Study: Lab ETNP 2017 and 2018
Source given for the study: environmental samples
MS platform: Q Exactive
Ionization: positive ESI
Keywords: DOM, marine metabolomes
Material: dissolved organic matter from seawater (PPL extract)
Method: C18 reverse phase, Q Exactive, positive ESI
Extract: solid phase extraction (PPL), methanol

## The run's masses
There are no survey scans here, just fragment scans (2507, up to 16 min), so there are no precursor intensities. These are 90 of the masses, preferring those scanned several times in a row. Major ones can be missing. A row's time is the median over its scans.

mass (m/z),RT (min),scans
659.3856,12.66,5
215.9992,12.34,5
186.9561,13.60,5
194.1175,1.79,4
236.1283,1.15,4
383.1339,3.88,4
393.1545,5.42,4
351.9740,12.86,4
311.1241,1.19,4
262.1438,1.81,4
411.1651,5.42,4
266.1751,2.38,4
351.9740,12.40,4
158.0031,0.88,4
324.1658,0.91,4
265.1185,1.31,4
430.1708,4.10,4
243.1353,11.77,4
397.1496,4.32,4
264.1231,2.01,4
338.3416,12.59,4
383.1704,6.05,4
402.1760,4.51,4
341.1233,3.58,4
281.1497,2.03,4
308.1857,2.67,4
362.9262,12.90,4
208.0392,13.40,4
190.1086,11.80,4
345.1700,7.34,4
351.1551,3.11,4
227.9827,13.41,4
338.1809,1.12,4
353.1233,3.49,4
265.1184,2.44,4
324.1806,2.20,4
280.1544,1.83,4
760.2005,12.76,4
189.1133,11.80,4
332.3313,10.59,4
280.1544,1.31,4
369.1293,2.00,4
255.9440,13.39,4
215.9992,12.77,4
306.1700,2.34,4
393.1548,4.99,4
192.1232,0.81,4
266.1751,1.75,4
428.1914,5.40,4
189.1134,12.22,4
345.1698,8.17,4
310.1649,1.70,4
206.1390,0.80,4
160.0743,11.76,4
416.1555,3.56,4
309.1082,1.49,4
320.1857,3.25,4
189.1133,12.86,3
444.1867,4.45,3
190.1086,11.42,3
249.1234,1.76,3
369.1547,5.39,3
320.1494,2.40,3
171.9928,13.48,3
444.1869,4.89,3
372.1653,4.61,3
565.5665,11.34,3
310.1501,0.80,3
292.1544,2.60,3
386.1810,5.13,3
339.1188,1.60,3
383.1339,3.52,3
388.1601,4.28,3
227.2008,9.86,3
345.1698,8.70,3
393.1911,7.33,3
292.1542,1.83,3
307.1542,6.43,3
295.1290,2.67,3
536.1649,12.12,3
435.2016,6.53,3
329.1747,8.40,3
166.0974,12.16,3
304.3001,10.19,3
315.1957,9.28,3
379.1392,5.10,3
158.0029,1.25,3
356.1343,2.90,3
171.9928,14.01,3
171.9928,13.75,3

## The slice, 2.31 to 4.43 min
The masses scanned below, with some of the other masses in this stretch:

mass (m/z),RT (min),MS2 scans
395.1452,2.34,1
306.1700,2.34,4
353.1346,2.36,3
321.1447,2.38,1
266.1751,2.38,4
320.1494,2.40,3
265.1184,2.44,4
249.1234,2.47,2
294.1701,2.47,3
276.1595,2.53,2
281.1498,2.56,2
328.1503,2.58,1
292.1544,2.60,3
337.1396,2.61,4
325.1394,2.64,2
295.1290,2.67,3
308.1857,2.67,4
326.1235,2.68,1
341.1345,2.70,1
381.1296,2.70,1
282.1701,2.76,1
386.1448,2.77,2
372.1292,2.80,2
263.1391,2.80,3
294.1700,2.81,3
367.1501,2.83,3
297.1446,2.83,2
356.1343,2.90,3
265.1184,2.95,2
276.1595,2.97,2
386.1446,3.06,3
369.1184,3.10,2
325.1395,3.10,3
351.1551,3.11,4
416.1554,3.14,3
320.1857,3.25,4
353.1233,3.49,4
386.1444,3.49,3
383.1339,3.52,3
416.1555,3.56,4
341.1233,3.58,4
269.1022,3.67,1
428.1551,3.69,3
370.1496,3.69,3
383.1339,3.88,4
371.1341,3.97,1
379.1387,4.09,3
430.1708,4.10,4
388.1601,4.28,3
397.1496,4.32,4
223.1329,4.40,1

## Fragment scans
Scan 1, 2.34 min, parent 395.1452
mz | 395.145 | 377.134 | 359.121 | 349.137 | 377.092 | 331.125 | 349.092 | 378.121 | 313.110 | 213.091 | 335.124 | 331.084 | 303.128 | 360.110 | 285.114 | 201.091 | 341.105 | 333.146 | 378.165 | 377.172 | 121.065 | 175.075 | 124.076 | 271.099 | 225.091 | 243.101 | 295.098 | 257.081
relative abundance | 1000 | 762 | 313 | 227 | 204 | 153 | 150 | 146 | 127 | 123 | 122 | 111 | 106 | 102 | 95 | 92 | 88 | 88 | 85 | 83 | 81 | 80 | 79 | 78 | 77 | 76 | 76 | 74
Tentative composition C18H23N2O8+. A better scan would help confirm this.

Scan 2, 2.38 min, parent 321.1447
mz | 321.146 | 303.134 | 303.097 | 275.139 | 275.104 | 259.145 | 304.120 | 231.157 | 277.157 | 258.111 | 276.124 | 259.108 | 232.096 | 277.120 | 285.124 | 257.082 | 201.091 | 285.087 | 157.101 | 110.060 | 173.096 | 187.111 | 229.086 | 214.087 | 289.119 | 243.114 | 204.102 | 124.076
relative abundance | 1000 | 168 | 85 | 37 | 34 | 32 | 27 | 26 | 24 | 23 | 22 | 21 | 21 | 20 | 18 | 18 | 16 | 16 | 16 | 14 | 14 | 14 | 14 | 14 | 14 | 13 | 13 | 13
The ion is C16H21N2O5+. A better scan would help confirm this. (p = 0.95).
Fragment ions: 321.146 C16H21N2O5+ (precursor); 303.134 C16H19N2O4+ (loss of H2O); 289.119 C15H17N2O4+ (loss of CH4O); 285.124 C16H17N2O3+ (loss of 2 H2O); 276.124 C15H18NO4+ (loss of CH3NO); 275.139 C15H19N2O3+ (loss of CH2O2); 275.104 C14H15N2O4+ (loss of C2H6O); 259.145 C15H19N2O2+ (loss of CH2O3); 259.108 C14H15N2O3+ (loss of C2H6O2); 232.096 C13H14NO3+ (loss of C3H7NO2); 229.086 C14H13O3+ (loss of C2H8N2O2); 214.087 C13H12NO2+; 204.102 C12H14NO2+; 201.091 C13H13O2+; 187.111 C13H15O+; 173.096 C12H13O+; 157.101 C12H13+; 124.076 C7H10NO+; 110.060 C6H8NO+

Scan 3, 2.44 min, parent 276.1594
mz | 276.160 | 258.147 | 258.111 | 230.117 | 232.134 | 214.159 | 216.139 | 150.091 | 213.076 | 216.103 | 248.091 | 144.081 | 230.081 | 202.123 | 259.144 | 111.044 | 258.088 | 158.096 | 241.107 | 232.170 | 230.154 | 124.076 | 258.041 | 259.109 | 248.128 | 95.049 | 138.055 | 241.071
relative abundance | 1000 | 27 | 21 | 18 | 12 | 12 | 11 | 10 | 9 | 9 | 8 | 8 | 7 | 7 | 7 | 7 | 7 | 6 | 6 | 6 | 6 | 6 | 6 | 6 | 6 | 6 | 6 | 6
C16H22NO3+; most likely C16H21NO3 as [M+H]+. No structure assigned. (p = 0.73).
Candidates for C16H21NO3 [M+H]+, with the chance of each: Annotine, CC12CC34C5CCCN3CC=CC4(O)C1CC5OC2=O: 0.13; ethyl 2-hydroxy-2-(6-methyl-1-propan-2-ylindol-3-yl)acetate, CCOC(=O)C(O)c1cn(C(C)C)c2cc(C)ccc12: 0.05; ethyl 2-hydroxy-2-(5-methyl-1-propan-2-ylindol-3-yl)acetate, CCOC(=O)C(O)c1cn(C(C)C)c2ccc(C)cc12: 0.03; none of these: 0.79
Fragment ions: 276.160 C16H22NO3+ (precursor); 248.128 C14H18NO3+ (loss of C2H4); 232.170 C15H22NO+ (loss of CO2); 232.134 C14H18NO2+ (loss of C2H4O); 230.154 C15H20NO+ (loss of CH2O2); 230.117 C14H16NO2+ (loss of C2H6O); 216.139 C14H18NO+ (loss of C2H4O2); 216.103 C13H14NO2+ (loss of C3H8O); 214.159 C15H20N+ (loss of CH2O3); 202.123 C13H16NO+ (loss of C3H6O2); 158.096 C11H12N+; 150.091 C9H12NO+; 144.081 C10H10N+; 138.055 C7H8NO2+; 124.076 C7H10NO+; 111.044 C6H7O2+; 95.049 C6H7O+

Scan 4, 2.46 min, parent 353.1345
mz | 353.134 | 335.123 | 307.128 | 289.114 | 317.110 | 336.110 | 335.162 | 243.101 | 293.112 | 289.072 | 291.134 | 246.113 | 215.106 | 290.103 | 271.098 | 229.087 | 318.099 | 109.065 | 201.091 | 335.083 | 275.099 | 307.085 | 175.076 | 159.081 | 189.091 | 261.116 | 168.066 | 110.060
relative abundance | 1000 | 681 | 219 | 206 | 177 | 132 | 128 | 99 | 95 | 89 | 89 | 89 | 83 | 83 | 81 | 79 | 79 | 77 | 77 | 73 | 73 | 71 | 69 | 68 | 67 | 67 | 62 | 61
Tentative composition C16H21N2O7+. (p = 0.60).
Fragment ions: 353.134 C16H21N2O7+ (precursor); 335.123 C16H19N2O6+ (loss of H2O); 293.112 C14H17N2O5+ (loss of C2H4O2); 291.134 C15H19N2O4+ (loss of CH2O3); 290.103 C15H16NO5+ (loss of CH5NO2); 275.099 C11H17NO7+•; 246.113 C14H16NO3+; 243.101 C15H15O3+; 229.087 C14H13O3+; 215.106 C14H15O2+; 201.091 C13H13O2+; 189.091 C12H13O2+; 175.076 C11H11O2+; 168.066 C8H10NO3+; 159.081 C11H11O+; 110.060 C6H8NO+; 109.065 C7H9O+

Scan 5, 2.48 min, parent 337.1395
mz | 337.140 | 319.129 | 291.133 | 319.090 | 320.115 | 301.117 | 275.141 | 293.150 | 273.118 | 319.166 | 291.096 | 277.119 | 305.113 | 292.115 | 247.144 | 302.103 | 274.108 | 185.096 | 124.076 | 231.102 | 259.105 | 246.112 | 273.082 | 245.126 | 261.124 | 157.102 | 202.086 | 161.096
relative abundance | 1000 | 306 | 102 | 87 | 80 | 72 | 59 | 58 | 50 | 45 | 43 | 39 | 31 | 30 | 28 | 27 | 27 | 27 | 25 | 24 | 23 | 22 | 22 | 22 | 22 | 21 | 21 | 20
Tentative composition C16H21N2O6+. (p = 0.85).
Fragment ions: 337.140 C16H21N2O6+ (precursor); 319.129 C16H19N2O5+ (loss of H2O); 305.113 C15H17N2O5+ (loss of CH4O); 302.103 C16H16NO5+ (loss of H2O + NH3); 293.150 C15H21N2O4+ (loss of CO2); 291.133 C15H19N2O4+ (loss of CH2O2); 277.119 C14H17N2O4+ (loss of C2H4O2); 274.108 C15H16NO4+ (loss of CH5NO2); 261.124 C14H17N2O3+ (loss of C2H4O3); 247.144 C14H19N2O2+ (loss of C2H2O4); 246.112 C14H16NO3+ (loss of C2H5NO3); 231.102 C14H15O3+; 202.086 C12H12NO2+; 185.096 C13H13O+; 161.096 C11H13O+; 157.102 C12H13+; 124.076 C7H10NO+

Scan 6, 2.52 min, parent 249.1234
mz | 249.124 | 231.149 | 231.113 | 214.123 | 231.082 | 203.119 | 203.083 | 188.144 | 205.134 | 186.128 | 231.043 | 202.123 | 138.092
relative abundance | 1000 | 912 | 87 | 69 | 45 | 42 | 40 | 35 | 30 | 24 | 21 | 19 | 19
The ion is C13H17N2O3+. A better scan would help confirm this.

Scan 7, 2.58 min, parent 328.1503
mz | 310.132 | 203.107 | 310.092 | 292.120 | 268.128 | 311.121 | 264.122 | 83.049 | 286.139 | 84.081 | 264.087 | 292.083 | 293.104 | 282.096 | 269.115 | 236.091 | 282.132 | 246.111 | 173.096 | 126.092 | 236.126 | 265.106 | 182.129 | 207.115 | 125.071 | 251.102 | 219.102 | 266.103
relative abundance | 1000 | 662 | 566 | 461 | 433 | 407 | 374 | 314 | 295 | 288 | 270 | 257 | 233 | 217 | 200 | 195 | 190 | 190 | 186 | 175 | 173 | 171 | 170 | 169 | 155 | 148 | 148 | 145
Losses from the precursor: C2H2O to 286.139, C2H4O2 to 268.128, C8H13NO5 to 125.071. Low-mass fragments fit 126.092 C7H12NO+, 125.071 C6H9N2O+, 84.081 C5H10N+, 83.049 C5H7O+.

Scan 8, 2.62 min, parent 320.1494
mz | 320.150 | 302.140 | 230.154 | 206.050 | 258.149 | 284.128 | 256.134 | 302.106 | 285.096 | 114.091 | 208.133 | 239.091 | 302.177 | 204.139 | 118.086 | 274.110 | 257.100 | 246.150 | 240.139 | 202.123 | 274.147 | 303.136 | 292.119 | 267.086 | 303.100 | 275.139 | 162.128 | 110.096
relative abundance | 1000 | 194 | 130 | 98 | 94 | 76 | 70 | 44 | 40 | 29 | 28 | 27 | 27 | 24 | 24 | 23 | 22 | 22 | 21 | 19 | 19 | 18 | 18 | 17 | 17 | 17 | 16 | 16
C17H22NO5+; most likely C17H21NO5 as [M+H]+. No structure assigned. (p = 0.87).
Fragment ions: 320.150 C17H22NO5+ (precursor); 302.140 C17H20NO4+ (loss of H2O); 292.119 C15H18NO5+ (loss of C2H4); 284.128 C17H18NO3+ (loss of 2 H2O); 258.149 C16H20NO2+ (loss of CH2O3); 256.134 C16H18NO2+ (loss of CH2O2 + H2O); 246.150 C15H20NO2+ (loss of C2H2O3); 240.139 C16H18NO+ (loss of CH4O4); 239.091 C12H15O5+ (loss of C5H7N); 230.154 C15H20NO+ (loss of C2H2O4); 208.133 C12H18NO2+; 204.139 C13H18NO+; 202.123 C13H16NO+; 162.128 C11H16N+; 118.086 C5H12NO2+; 114.091 C6H12NO+; 110.096 C7H12N+

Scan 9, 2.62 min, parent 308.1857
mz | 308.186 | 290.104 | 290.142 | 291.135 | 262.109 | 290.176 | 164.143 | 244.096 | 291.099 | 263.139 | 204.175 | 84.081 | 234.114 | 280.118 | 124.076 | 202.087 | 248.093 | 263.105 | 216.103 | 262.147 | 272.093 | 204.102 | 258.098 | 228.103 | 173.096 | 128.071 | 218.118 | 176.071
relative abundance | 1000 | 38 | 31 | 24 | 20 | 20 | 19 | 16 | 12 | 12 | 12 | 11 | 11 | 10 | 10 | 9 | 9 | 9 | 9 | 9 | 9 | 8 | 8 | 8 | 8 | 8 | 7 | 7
Tentative composition C17H26NO4+. A better scan would help confirm this.

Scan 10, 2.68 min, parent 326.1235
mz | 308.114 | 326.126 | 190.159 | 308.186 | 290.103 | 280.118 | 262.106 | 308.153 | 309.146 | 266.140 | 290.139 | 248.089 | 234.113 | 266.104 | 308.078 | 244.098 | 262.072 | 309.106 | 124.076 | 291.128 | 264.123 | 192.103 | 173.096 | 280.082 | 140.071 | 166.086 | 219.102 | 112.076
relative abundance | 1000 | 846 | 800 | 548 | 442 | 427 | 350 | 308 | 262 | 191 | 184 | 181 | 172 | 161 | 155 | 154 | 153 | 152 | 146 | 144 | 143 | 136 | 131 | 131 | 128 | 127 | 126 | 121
C15H20NO7+; most likely C15H19NO7 as [M+H]+. No structure assigned. (p = 0.89).
Fragment ions: 326.126 C15H20NO7+ (precursor); 308.114 C15H18NO6+ (loss of H2O); 290.103 C15H16NO5+ (loss of 2 H2O); 280.118 C14H18NO5+ (loss of CH2O2); 280.082 C13H14NO6+ (loss of C2H6O); 264.123 C14H18NO4+ (loss of CH2O3); 234.113 C13H16NO3+ (loss of C2H4O4); 219.102 C13H15O3+; 192.103 C11H14NO2+; 173.096 C12H13O+; 166.086 C9H12NO2+; 140.071 C7H10NO2+; 124.076 C7H10NO+; 112.076 C6H10NO+

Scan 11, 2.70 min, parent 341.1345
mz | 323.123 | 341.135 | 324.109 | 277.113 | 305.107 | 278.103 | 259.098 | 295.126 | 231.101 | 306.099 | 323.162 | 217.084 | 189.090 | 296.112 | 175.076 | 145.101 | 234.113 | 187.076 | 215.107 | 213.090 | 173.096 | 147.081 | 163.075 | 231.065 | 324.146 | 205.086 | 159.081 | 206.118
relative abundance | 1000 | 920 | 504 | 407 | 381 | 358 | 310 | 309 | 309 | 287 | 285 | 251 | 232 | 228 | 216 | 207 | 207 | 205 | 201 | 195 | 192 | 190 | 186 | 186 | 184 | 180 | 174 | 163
The ion is C15H21N2O7+. A better scan would help confirm this. (p = 0.90).
Fragment ions: 341.135 C15H21N2O7+ (precursor); 324.109 C15H18NO7+ (loss of NH3); 323.123 C15H19N2O6+ (loss of H2O); 306.099 C15H16NO6+ (loss of H2O + NH3); 278.103 C14H16NO5+ (loss of CH5NO2); 234.113 C13H16NO3+; 231.101 C14H15O3+; 231.065 C13H11O4+; 215.107 C14H15O2+; 206.118 C12H16NO2+; 205.086 C12H13O3+; 189.090 C12H13O2+; 187.076 C12H11O2+; 175.076 C11H11O2+; 173.096 C12H13O+; 163.075 C10H11O2+; 159.081 C11H11O+; 147.081 C10H11O+; 145.101 C11H13+

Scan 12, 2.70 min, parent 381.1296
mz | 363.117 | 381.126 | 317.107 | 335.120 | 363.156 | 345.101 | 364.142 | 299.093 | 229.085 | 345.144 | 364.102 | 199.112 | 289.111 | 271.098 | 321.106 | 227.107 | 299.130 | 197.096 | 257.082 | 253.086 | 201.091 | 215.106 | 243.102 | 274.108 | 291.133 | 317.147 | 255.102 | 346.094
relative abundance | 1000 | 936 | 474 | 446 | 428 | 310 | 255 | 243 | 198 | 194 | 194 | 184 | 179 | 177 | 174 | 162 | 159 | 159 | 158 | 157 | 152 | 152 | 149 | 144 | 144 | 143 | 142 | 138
Tentative composition C17H21N2O8+. A better scan would help confirm this.

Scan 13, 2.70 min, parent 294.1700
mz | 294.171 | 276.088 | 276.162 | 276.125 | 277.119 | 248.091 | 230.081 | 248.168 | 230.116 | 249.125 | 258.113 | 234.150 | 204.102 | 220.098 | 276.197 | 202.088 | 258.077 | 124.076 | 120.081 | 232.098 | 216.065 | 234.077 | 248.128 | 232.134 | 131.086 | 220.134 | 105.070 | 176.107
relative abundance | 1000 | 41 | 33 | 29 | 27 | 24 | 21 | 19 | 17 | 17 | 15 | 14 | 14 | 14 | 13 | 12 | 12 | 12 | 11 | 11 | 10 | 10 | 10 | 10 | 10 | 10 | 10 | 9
Tentative composition C16H24NO4+.

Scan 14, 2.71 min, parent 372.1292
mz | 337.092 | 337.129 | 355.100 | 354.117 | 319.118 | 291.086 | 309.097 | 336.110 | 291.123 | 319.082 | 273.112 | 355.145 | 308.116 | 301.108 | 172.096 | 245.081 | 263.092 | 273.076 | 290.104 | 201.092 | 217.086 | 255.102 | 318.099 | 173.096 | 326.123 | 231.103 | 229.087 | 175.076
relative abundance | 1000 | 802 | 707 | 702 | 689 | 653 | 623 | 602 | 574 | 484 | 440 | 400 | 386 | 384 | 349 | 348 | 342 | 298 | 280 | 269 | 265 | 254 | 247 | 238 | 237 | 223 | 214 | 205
The ion is C16H22NO9+.

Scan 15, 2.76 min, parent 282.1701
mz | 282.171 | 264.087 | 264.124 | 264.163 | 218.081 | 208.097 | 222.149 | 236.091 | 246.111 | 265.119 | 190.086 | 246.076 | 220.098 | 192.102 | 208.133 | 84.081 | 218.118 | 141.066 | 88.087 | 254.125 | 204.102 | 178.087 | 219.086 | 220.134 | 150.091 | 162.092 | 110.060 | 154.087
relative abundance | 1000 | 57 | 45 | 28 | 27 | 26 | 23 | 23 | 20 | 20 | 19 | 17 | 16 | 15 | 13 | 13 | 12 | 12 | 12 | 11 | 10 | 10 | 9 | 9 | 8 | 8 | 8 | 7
The ion is C15H24NO4+. A better scan would help confirm this.

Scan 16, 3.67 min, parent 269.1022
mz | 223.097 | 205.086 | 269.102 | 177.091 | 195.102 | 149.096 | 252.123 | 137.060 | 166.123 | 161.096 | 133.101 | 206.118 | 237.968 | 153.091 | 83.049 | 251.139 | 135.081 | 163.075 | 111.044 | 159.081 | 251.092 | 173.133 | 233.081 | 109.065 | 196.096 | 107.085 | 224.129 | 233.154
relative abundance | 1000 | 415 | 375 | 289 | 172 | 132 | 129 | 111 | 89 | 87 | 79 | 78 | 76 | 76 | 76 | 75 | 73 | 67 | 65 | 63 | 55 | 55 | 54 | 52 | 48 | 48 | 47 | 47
C13H17O6+; most likely C13H16O6 as [M+H]+. No structure assigned. (p = 0.87).
Fragment ions: 269.102 C13H17O6+ (precursor); 251.092 C13H15O5+ (loss of H2O); 233.081 C13H13O4+ (loss of 2 H2O); 223.097 C12H15O4+ (loss of CH2O2); 205.086 C12H13O3+ (loss of CH2O2 + H2O); 195.102 C11H15O3+ (loss of C2H2O3); 177.091 C11H13O2+ (loss of C2H4O4); 163.075 C10H11O2+; 161.096 C11H13O+; 159.081 C11H11O+; 153.091 C9H13O2+; 149.096 C10H13O+; 137.060 C8H9O2+; 135.081 C9H11O+; 133.101 C10H13+; 111.044 C6H7O2+; 109.065 C7H9O+; 107.085 C8H11+; 83.049 C5H7O+

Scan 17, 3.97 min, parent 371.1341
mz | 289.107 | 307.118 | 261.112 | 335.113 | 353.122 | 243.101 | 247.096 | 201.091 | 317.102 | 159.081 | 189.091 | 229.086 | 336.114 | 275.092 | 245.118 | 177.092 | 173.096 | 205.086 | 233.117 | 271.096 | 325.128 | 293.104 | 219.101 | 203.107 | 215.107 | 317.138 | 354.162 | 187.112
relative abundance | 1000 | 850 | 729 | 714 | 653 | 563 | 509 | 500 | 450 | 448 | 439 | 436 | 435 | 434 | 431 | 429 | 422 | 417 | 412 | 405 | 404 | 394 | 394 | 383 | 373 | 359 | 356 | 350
C17H23O9+; most likely C17H22O9 as [M+H]+. No structure assigned. (p = 0.97).
Fragment ions: 335.113 C17H19O7+ (loss of 2 H2O); 325.128 C16H21O7+ (loss of CH2O2); 317.102 C17H17O6+ (loss of 3 H2O); 307.118 C16H19O6+ (loss of CH2O2 + H2O); 289.107 C16H17O5+; 275.092 C15H15O5+; 271.096 C16H15O4+; 261.112 C15H17O4+; 247.096 C14H15O4+; 245.118 C15H17O3+; 243.101 C15H15O3+; 233.117 C14H17O3+; 229.086 C14H13O3+; 219.101 C13H15O3+; 215.107 C14H15O2+; 205.086 C12H13O3+; 203.107 C13H15O2+; 201.091 C13H13O2+; 189.091 C12H13O2+; 187.112 C13H15O+; 177.092 C11H13O2+; 173.096 C12H13O+; 159.081 C11H11O+

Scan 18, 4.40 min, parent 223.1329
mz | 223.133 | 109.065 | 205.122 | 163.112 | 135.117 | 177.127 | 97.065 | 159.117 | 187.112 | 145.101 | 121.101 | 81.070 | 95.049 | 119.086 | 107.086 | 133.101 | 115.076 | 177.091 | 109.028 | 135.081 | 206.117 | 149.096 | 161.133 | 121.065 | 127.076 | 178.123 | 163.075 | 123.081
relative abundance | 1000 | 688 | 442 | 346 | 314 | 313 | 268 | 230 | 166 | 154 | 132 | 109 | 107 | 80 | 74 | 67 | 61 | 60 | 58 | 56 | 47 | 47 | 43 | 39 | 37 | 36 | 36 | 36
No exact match. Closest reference: Terrecyclic Acid, C=C1C(=O)CC2C3CCC(C(=O)O)C12CC3(C)C ([M+H]+ 249.1485), shifted by -26.0157 (-C2H2). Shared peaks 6, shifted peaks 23. Ion C13H19O3+, neutral C13H18O3. The formula is firmer than the structure.
Fragment ions: 223.133 C13H19O3+ (precursor); 205.122 C13H17O2+ (loss of H2O); 187.112 C13H15O+ (loss of 2 H2O); 177.127 C12H17O+ (loss of CH2O2); 177.091 C11H13O2+ (loss of C2H6O); 163.112 C11H15O+ (loss of C2H4O2); 161.133 C12H17+ (loss of CH2O3); 159.117 C12H15+ (loss of CH2O2 + H2O); 149.096 C10H13O+ (loss of C3H6O2); 145.101 C11H13+ (loss of C2H6O3); 135.117 C10H15+ (loss of C3H4O3); 135.081 C9H11O+ (loss of C4H8O2); 133.101 C10H13+ (loss of C3H6O3); 127.076 C7H11O2+ (loss of C6H8O); 123.081 C8H11O+; 121.101 C9H13+; 121.065 C8H9O+; 119.086 C9H11+; 109.065 C7H9O+; 107.086 C8H11+; 97.065 C6H9O+; 81.070 C6H9+

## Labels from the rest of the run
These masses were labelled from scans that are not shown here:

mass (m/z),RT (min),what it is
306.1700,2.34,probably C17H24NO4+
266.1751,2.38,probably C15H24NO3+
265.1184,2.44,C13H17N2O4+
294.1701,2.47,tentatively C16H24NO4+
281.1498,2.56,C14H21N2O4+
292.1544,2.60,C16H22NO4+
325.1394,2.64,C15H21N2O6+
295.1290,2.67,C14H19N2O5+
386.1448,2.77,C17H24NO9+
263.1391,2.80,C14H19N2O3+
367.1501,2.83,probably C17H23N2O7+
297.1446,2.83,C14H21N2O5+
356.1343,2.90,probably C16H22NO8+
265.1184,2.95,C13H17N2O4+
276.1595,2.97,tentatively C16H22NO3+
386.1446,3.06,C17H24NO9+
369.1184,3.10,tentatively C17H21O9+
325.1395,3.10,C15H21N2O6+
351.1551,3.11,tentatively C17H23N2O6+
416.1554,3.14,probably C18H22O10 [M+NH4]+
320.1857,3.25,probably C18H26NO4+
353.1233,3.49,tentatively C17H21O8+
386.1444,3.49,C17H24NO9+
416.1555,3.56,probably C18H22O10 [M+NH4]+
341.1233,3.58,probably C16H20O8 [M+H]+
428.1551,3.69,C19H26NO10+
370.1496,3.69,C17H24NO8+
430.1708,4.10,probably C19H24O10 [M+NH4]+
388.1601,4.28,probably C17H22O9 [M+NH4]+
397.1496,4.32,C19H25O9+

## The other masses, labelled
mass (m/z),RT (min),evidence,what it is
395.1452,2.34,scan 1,tentatively C18H23N2O8+
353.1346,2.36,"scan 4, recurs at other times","tentatively C16H21N2O7+ (perhaps background, or a peak's tail)"
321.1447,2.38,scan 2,probably C16H21N2O5+
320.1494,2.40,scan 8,probably C17H21NO5 [M+H]+
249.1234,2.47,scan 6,probably C13H17N2O3+
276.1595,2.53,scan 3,probably C16H21NO3 [M+H]+
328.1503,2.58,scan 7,not assigned
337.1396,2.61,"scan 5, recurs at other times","tentatively C16H21N2O6+ (perhaps background, or a peak's tail)"
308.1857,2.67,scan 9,tentatively C17H26NO4+
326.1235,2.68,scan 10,probably C15H19NO7 [M+H]+
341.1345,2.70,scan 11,probably C15H21N2O7+
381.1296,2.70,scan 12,tentatively C17H21N2O8+
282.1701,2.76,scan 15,probably C15H24NO4+
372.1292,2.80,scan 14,probably C16H22NO9+
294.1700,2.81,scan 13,tentatively C16H24NO4+
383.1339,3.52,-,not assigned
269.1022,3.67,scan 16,probably C13H16O6 [M+H]+
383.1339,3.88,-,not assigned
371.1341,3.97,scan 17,probably C17H22O9 [M+H]+
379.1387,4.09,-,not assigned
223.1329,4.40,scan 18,probably C13H18O3 [M+H]+